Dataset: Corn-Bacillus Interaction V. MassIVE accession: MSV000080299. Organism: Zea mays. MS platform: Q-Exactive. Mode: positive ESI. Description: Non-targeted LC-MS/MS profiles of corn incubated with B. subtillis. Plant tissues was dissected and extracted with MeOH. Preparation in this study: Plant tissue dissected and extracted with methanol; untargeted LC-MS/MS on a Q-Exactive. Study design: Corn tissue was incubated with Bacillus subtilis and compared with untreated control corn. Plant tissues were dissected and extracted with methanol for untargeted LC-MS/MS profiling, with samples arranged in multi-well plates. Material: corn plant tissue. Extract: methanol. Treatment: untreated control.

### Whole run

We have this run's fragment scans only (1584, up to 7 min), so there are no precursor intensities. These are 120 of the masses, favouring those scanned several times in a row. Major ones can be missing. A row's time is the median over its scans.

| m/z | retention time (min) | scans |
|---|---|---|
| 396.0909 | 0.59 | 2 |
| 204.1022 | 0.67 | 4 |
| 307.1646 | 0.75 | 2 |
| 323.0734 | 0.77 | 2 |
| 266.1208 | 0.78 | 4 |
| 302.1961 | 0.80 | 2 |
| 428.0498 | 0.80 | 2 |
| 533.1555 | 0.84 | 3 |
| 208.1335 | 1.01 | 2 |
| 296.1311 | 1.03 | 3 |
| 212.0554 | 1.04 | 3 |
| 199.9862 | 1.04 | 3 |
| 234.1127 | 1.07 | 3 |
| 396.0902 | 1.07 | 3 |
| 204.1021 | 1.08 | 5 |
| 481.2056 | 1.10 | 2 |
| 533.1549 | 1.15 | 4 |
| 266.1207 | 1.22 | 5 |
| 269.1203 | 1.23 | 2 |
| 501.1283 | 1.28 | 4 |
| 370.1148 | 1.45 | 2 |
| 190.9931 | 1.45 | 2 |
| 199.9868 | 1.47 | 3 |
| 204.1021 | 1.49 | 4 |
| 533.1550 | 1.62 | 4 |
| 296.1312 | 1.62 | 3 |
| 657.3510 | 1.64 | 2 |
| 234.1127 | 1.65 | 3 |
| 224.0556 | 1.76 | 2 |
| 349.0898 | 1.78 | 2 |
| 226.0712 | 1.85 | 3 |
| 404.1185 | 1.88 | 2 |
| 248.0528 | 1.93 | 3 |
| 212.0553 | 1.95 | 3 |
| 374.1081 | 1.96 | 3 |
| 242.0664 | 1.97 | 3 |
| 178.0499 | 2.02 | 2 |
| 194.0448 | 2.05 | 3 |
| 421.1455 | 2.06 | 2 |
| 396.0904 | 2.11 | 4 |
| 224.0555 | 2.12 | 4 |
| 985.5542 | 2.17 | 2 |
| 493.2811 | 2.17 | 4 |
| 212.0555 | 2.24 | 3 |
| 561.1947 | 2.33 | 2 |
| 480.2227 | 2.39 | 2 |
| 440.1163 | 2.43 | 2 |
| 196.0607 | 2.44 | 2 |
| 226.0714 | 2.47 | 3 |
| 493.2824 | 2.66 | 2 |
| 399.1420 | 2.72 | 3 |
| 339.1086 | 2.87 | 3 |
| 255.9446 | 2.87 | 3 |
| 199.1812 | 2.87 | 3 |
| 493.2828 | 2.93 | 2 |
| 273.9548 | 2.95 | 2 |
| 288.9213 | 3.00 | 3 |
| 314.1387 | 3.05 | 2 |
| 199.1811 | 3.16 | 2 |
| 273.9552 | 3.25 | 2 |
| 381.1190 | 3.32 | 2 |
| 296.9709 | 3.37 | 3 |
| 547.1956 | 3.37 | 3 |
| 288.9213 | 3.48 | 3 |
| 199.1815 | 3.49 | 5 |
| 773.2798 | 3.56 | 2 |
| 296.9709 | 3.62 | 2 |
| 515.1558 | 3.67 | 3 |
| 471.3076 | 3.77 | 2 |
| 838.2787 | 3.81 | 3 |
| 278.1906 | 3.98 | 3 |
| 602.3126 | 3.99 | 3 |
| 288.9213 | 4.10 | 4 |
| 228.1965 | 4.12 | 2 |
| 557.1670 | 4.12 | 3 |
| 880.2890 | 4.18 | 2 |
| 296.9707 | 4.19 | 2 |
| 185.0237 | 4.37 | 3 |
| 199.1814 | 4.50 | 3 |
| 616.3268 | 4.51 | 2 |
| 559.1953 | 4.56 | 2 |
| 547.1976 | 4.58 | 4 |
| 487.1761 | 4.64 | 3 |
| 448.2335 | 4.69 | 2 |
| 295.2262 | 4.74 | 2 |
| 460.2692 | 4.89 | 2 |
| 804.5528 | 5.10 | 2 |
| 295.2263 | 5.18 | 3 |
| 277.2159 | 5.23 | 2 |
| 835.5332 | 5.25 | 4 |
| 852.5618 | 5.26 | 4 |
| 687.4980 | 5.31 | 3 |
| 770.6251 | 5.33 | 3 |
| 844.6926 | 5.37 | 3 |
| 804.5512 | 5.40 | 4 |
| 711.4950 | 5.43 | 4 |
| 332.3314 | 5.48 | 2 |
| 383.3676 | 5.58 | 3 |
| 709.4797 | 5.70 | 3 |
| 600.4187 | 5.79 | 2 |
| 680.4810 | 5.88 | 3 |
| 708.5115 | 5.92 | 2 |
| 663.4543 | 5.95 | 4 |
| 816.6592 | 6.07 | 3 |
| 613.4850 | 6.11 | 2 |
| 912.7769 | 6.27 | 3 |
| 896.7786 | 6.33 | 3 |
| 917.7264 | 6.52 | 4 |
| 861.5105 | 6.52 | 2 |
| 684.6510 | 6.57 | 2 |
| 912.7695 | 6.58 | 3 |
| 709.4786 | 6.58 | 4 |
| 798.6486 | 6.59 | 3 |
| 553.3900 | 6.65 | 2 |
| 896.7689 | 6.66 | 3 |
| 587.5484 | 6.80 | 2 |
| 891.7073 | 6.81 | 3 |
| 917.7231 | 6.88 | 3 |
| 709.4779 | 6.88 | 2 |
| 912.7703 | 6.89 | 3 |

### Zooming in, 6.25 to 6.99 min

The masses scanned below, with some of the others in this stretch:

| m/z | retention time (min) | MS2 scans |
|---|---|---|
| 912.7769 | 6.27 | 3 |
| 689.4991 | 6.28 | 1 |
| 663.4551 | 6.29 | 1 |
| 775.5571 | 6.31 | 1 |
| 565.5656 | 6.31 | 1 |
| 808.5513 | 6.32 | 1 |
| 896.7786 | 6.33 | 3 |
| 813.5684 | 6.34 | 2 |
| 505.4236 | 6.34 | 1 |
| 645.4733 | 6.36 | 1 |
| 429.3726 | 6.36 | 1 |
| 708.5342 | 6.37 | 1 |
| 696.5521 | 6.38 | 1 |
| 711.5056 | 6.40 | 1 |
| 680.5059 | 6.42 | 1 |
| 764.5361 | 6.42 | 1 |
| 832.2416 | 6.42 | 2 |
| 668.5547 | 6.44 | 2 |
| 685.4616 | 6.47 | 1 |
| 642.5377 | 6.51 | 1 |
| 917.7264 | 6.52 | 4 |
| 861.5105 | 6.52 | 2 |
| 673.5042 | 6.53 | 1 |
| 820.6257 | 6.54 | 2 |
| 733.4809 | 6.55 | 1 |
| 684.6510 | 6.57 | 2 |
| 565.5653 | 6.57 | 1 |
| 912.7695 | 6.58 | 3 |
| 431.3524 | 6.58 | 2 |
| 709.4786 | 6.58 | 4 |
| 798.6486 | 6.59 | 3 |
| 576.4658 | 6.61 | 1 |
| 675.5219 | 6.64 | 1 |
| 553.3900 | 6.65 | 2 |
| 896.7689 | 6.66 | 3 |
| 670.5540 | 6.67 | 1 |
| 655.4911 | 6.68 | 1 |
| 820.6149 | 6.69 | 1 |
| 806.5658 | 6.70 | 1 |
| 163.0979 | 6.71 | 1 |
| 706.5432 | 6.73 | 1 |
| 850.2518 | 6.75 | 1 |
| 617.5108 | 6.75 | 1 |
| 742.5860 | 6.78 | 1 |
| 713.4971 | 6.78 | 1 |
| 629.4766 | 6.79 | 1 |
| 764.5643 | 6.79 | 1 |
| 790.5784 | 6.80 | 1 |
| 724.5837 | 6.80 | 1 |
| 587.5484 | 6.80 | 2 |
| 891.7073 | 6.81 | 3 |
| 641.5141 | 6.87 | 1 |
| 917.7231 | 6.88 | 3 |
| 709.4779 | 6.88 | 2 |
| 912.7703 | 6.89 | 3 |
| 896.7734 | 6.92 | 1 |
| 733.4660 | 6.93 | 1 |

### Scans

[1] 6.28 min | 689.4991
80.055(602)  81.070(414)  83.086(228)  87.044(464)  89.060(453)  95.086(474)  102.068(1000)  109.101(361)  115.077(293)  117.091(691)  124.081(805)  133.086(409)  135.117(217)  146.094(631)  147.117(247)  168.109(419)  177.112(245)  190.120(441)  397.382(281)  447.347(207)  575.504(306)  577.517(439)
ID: Tentative composition C39H70NaO8+. This spectrum alone may not be enough to confirm it.
Peak assignments:
81.070 = C6H9+
83.086 = C6H11+
87.044 = C4H7O2+
95.086 = C7H11+
109.101 = C8H13+
117.091 = C6H13O2+
135.117 = C10H15+
147.117 = C11H15+
397.382 = C29H49+
447.347 = C28H47O4+

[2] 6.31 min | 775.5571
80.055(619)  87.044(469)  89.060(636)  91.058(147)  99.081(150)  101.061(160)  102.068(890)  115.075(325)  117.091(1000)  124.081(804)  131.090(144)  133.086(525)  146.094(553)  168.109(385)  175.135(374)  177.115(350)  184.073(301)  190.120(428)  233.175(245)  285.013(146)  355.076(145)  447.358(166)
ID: Small ions: 133.086 C6H13O3+, 117.091 C6H13O2+, 115.075 C6H11O2+, 89.060 C4H9O2+, 87.044 C4H7O2+. Possible markers: 133.086 (polyethylene glycol unit), 89.060 (polyethylene glycol unit).

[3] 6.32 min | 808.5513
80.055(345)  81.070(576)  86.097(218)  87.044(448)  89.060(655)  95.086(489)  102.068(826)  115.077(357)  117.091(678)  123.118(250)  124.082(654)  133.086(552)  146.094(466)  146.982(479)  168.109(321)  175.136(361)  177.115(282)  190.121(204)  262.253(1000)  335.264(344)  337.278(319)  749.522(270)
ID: Small ions: 133.086 C6H13O3+, 117.091 C6H13O2+, 95.086 C7H11+, 89.060 C4H9O2+, 87.044 C4H7O2+, 86.097 C5H12N+, 81.070 C6H9+. Possible markers: 133.086 (polyethylene glycol unit), 89.060 (polyethylene glycol unit).

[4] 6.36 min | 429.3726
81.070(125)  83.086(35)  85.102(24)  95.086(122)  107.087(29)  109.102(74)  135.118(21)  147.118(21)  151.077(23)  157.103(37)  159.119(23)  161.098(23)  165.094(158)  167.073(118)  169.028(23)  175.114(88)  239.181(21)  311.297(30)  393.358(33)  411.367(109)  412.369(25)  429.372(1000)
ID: The ion is C29H49O2+. This scan alone may not settle the call.

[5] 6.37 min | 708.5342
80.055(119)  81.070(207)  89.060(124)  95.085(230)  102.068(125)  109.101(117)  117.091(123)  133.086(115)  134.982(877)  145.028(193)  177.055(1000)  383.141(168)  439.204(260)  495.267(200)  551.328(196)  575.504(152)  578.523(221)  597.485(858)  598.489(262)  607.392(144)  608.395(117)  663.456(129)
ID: Probably PE O-36:4, C41H76NO7P, as [M+H-H2O]+.

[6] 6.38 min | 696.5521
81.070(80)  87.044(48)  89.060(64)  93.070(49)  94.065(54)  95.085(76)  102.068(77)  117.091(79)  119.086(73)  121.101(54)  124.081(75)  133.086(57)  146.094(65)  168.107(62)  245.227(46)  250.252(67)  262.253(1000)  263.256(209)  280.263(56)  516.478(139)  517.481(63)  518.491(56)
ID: Small ions: 133.086 C6H13O3+, 121.101 C9H13+, 119.086 C9H11+, 117.091 C6H13O2+, 95.085 C7H11+, 94.065 C6H8N+, 89.060 C4H9O2+, 81.070 C6H9+.

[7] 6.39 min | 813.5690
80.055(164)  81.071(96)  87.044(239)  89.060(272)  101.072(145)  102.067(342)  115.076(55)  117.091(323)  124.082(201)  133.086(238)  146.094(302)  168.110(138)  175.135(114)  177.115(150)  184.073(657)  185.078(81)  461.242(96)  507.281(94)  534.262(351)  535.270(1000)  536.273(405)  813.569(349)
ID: Small ions: 133.086 C6H13O3+, 117.091 C6H13O2+, 115.076 C6H11O2+, 89.060 C4H9O2+, 87.044 C4H7O2+. Possible markers: 133.086 (polyethylene glycol unit), 89.060 (polyethylene glycol unit).

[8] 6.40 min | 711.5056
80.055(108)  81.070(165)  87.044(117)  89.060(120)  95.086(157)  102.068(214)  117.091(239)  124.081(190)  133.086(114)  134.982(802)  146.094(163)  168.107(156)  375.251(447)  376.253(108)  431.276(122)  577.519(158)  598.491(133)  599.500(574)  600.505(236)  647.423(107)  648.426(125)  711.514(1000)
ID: Small ions: 133.086 C6H13O3+, 117.091 C6H13O2+, 95.086 C7H11+, 89.060 C4H9O2+, 87.044 C4H7O2+, 81.070 C6H9+.

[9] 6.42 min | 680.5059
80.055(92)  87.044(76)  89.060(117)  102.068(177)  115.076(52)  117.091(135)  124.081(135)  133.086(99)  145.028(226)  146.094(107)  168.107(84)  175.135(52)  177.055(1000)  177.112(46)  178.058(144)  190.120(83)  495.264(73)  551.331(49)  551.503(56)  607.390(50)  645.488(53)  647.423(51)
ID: Small ions: 133.086 C6H13O3+, 117.091 C6H13O2+, 115.076 C6H11O2+, 89.060 C4H9O2+, 87.044 C4H7O2+.

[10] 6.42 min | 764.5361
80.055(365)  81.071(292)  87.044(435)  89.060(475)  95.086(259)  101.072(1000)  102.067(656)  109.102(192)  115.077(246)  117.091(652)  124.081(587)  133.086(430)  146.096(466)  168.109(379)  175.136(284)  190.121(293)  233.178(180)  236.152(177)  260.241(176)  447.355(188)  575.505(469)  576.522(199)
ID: Small ions: 133.086 C6H13O3+, 117.091 C6H13O2+, 89.060 C4H9O2+, 87.044 C4H7O2+. Possible markers: 133.086 (polyethylene glycol unit), 89.060 (polyethylene glycol unit).

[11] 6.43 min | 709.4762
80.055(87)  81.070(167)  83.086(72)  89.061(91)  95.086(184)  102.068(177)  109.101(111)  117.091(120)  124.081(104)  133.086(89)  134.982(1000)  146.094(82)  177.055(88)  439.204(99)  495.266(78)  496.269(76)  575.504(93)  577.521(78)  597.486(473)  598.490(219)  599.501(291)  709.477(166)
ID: C38H71NaO8P+; most likely C38H71O8P as [M+Na]+. No structure assigned. Likely class: Glycerophospholipids.
Peak assignments:
81.070 = C6H9+
83.086 = C6H11+
95.086 = C7H11+
109.101 = C8H13+
117.091 = C6H13O2+
134.982 = CH5NaO4P+
177.055 = C10H9O3+
577.521 = C37H69O4+
599.501 = C37H68NaO4+
709.477 = C38H71NaO8P+ (precursor)
Structure candidates for C38H71O8P [M+Na]+, most likely first:
CCCCCC=CCC=CCCCCCCCC(=O)OC(COC(=O)CCCCCCCCCCCCCCC)COP(=O)(O)OC (21%)
CCCC=CCC=CCCCCCCCC(=O)OC(COC(=O)CCCCCCCCCCCCCCCCC)COP(=O)(O)OC (4%)
CCCCCC=CCC=CCCCCCCCCCC(=O)OC(COC(=O)CCCCCCCCCCCCC)COP(=O)(O)OC (3%)
CCCCCCC=CCC=CCCCCCCCC(=O)OC(COC(=O)CCCCCCCCCCCCCC)COP(=O)(O)OC (3%)
not listed (69%)

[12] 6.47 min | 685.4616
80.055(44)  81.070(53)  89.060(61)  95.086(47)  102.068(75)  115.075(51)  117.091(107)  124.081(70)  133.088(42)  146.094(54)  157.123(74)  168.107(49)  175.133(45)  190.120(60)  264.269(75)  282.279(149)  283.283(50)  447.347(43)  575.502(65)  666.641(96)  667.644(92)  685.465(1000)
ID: Small ions: 157.123 C9H17O2+, 117.091 C6H13O2+, 115.075 C6H11O2+, 95.086 C7H11+, 89.060 C4H9O2+, 81.070 C6H9+. Possible markers: 89.060 (polyethylene glycol unit).

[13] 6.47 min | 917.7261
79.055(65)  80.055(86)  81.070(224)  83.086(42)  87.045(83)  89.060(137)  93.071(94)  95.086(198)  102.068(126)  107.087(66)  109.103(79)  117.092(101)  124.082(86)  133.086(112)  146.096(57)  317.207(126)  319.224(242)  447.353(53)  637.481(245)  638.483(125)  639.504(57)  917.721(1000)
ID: Small ions: 133.086 C6H13O3+, 95.086 C7H11+, 89.060 C4H9O2+, 83.086 C6H11+, 81.070 C6H9+. Possible markers: 133.086 (polyethylene glycol unit), 89.060 (polyethylene glycol unit).

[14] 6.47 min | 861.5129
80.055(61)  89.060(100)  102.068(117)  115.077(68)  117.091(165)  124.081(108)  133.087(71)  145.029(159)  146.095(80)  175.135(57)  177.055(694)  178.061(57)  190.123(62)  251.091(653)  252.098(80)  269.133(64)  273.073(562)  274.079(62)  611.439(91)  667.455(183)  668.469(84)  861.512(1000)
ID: Small ions: 117.091 C6H13O2+, 89.060 C4H9O2+.

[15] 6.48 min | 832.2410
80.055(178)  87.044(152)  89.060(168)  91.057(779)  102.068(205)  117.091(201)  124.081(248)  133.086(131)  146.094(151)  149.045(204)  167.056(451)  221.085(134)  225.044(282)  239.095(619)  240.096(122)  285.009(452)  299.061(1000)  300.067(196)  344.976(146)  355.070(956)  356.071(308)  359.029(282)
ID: Likely siloxane background ion.

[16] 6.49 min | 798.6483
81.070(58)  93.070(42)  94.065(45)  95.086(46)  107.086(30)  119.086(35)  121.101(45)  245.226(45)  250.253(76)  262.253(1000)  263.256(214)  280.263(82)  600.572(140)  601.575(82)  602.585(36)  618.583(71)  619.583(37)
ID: A weak lead: HexCer 40:2;O3, C46H87NO9, [M+H]+.
Peak assignments:
81.070 = C6H9+
93.070 = C7H9+
94.065 = C6H8N+
95.086 = C7H11+
121.101 = C9H13+
245.226 = C18H29+
250.253 = C17H32N+
262.253 = C18H32N+
280.263 = C18H34NO+
600.572 = C40H74NO2+
601.575 = C37H77O5+
618.583 = C40H76NO3+

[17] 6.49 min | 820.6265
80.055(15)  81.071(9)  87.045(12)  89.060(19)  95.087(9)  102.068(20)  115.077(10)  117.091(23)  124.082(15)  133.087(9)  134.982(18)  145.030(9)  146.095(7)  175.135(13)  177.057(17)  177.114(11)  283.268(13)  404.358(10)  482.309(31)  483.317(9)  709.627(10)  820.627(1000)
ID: Probably HexCer 40:2;O3, C46H87NO9, as [M+Na]+. This ion alone may not settle the call.
Peak assignments:
81.071 = C6H9+
87.045 = C4H7O2+
95.087 = C7H11+
117.091 = C6H13O2+
146.095 = C8H13NNa+
175.135 = C12H17N+•
177.057 = C13H7N+•
482.309 = C24H45NNaO7+
820.627 = C46H87NNaO9+ (precursor)

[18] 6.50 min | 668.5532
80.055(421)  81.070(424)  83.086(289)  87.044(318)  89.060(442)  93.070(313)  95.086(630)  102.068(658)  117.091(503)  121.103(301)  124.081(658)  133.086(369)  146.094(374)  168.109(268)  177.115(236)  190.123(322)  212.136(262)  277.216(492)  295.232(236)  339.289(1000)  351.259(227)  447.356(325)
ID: Small ions: 133.086 C6H13O3+, 117.091 C6H13O2+, 95.086 C7H11+, 93.070 C7H9+, 89.060 C4H9O2+, 87.044 C4H7O2+, 81.070 C6H9+. Possible markers: 133.086 (polyethylene glycol unit), 89.060 (polyethylene glycol unit).

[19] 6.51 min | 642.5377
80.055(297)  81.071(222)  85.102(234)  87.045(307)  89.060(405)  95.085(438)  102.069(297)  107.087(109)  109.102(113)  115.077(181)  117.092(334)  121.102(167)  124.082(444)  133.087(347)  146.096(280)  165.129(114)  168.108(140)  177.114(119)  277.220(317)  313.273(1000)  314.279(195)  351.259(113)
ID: Small ions: 146.096 C10H12N+, 121.102 C9H13+, 95.085 C7H11+, 89.060 C4H9O2+. Possible markers: 89.060 (polyethylene glycol unit).

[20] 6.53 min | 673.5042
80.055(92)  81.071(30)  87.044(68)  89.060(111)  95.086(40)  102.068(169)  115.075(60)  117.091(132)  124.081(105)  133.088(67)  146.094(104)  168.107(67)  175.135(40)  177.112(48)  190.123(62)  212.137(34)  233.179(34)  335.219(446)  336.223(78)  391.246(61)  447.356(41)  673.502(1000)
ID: Small ions: 117.091 C6H13O2+, 115.075 C6H11O2+, 89.060 C4H9O2+, 87.044 C4H7O2+. Possible markers: 89.060 (polyethylene glycol unit).

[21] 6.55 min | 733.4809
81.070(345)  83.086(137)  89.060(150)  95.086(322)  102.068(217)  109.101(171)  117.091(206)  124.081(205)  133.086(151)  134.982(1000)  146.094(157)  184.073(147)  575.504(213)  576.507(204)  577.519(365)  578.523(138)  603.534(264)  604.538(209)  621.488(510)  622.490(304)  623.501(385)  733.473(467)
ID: Tentatively CCCCCC=CCC=CCCCCCCCC(=O)OCC(COP(=O)(O)OC)OC(=O)CCCCCCCC=CCC=CCCCCC or a related isomer (C40H71O8P, [M+Na]+). This scan alone may not settle the call.
Peak assignments:
81.070 = C6H9+
83.086 = C6H11+
95.086 = C7H11+
109.101 = C8H13+
117.091 = C6H13O2+
134.982 = CH5NaO4P+
575.504 = C37H67O4+
577.519 = C37H69O4+
603.534 = C39H71O4+
623.501 = C39H68NaO4+
733.473 = C40H71NaO8P+ (precursor)

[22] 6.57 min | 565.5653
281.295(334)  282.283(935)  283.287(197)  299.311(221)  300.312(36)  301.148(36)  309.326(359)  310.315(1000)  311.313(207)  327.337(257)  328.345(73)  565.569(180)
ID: The ion is C36H73N2O2+. This scan alone may not settle the call. Some main peaks are unassigned, so the spectrum may be mixed.

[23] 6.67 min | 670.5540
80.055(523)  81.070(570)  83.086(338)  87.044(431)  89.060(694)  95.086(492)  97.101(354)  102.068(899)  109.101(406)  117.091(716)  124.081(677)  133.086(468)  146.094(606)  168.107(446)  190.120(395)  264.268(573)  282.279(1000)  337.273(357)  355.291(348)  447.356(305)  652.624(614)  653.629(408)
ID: Small ions: 133.086 C6H13O3+, 117.091 C6H13O2+, 109.101 C8H13+, 97.101 C7H13+, 95.086 C7H11+, 89.060 C4H9O2+, 87.044 C4H7O2+, 83.086 C6H11+, 81.070 C6H9+. Possible markers: 133.086 (polyethylene glycol unit), 89.060 (polyethylene glycol unit).

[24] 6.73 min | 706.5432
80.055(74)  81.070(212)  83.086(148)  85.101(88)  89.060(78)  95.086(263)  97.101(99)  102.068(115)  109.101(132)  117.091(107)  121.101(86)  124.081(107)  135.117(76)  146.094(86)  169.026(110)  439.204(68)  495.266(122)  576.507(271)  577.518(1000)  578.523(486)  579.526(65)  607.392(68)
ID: Small ions: 135.117 C10H15+, 121.101 C9H13+, 117.091 C6H13O2+, 109.101 C8H13+, 97.101 C7H13+, 95.086 C7H11+, 89.060 C4H9O2+, 85.101 C6H13+, 83.086 C6H11+, 81.070 C6H9+.

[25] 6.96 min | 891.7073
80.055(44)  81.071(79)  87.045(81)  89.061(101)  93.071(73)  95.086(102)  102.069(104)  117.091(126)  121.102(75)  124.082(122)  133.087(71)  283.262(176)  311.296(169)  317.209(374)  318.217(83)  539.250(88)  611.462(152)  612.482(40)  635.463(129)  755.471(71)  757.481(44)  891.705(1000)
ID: Small ions: 117.091 C6H13O2+.

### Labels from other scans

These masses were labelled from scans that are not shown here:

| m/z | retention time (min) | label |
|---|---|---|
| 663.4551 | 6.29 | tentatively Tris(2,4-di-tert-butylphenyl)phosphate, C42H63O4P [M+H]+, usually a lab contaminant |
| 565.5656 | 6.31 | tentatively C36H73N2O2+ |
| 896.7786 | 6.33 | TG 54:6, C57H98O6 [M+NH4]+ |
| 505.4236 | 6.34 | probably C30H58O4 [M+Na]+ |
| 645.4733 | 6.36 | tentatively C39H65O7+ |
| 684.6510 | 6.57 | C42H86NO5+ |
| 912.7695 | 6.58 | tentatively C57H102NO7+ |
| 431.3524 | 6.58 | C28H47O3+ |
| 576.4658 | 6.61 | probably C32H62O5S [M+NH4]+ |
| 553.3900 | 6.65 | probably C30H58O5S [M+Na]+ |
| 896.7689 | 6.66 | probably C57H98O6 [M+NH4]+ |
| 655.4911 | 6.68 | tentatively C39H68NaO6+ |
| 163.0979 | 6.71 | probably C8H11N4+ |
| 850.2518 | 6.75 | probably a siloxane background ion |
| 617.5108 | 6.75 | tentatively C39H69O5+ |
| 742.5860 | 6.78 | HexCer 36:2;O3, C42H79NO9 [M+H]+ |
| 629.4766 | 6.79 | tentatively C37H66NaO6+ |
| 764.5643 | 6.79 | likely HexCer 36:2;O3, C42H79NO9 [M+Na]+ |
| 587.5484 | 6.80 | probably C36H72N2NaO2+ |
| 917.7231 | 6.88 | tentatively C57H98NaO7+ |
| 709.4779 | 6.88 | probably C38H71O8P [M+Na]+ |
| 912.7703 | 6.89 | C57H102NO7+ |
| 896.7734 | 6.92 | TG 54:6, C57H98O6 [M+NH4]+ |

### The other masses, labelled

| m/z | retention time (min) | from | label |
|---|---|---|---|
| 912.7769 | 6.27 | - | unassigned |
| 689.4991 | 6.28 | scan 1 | tentatively C39H70NaO8+ |
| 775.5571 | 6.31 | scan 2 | unassigned |
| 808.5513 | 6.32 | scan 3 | unassigned |
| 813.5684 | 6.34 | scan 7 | unassigned |
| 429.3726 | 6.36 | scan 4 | probably C29H49O2+ |
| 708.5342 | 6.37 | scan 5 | likely PE O-36:4, C41H76NO7P [M+H-H2O]+ |
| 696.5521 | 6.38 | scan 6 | unassigned |
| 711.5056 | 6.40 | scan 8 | unassigned |
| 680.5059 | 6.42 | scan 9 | unassigned |
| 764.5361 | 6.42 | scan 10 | unassigned |
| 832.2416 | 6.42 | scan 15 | probably a siloxane background ion |
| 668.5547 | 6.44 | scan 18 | unassigned |
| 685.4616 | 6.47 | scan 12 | unassigned |
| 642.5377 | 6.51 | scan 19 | unassigned |
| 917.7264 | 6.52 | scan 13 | unassigned |
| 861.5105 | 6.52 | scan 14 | unassigned |
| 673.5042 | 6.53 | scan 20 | unassigned |
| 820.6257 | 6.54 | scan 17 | likely HexCer 40:2;O3, C46H87NO9 [M+Na]+ |
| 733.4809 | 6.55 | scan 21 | tentatively CCCCCC=CCC=CCCCCCCCC(=O)OCC(COP(=O)(O)OC)OC(=O)CCCCCCCC=CCC=CCCCCC or an isomer, C40H71O8P [M+Na]+ |
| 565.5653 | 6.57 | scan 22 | probably C36H73N2O2+ (the spectrum may be mixed) |
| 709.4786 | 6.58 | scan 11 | probably C38H71O8P [M+Na]+ |
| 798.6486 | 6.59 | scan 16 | tentatively HexCer 40:2;O3, C46H87NO9 [M+H]+ |
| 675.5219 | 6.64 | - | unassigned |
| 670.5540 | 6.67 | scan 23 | unassigned |
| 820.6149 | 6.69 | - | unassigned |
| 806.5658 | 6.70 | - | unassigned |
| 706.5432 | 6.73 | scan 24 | unassigned |
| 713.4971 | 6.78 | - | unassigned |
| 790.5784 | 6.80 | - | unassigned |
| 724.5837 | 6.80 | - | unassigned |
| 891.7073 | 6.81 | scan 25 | unassigned |
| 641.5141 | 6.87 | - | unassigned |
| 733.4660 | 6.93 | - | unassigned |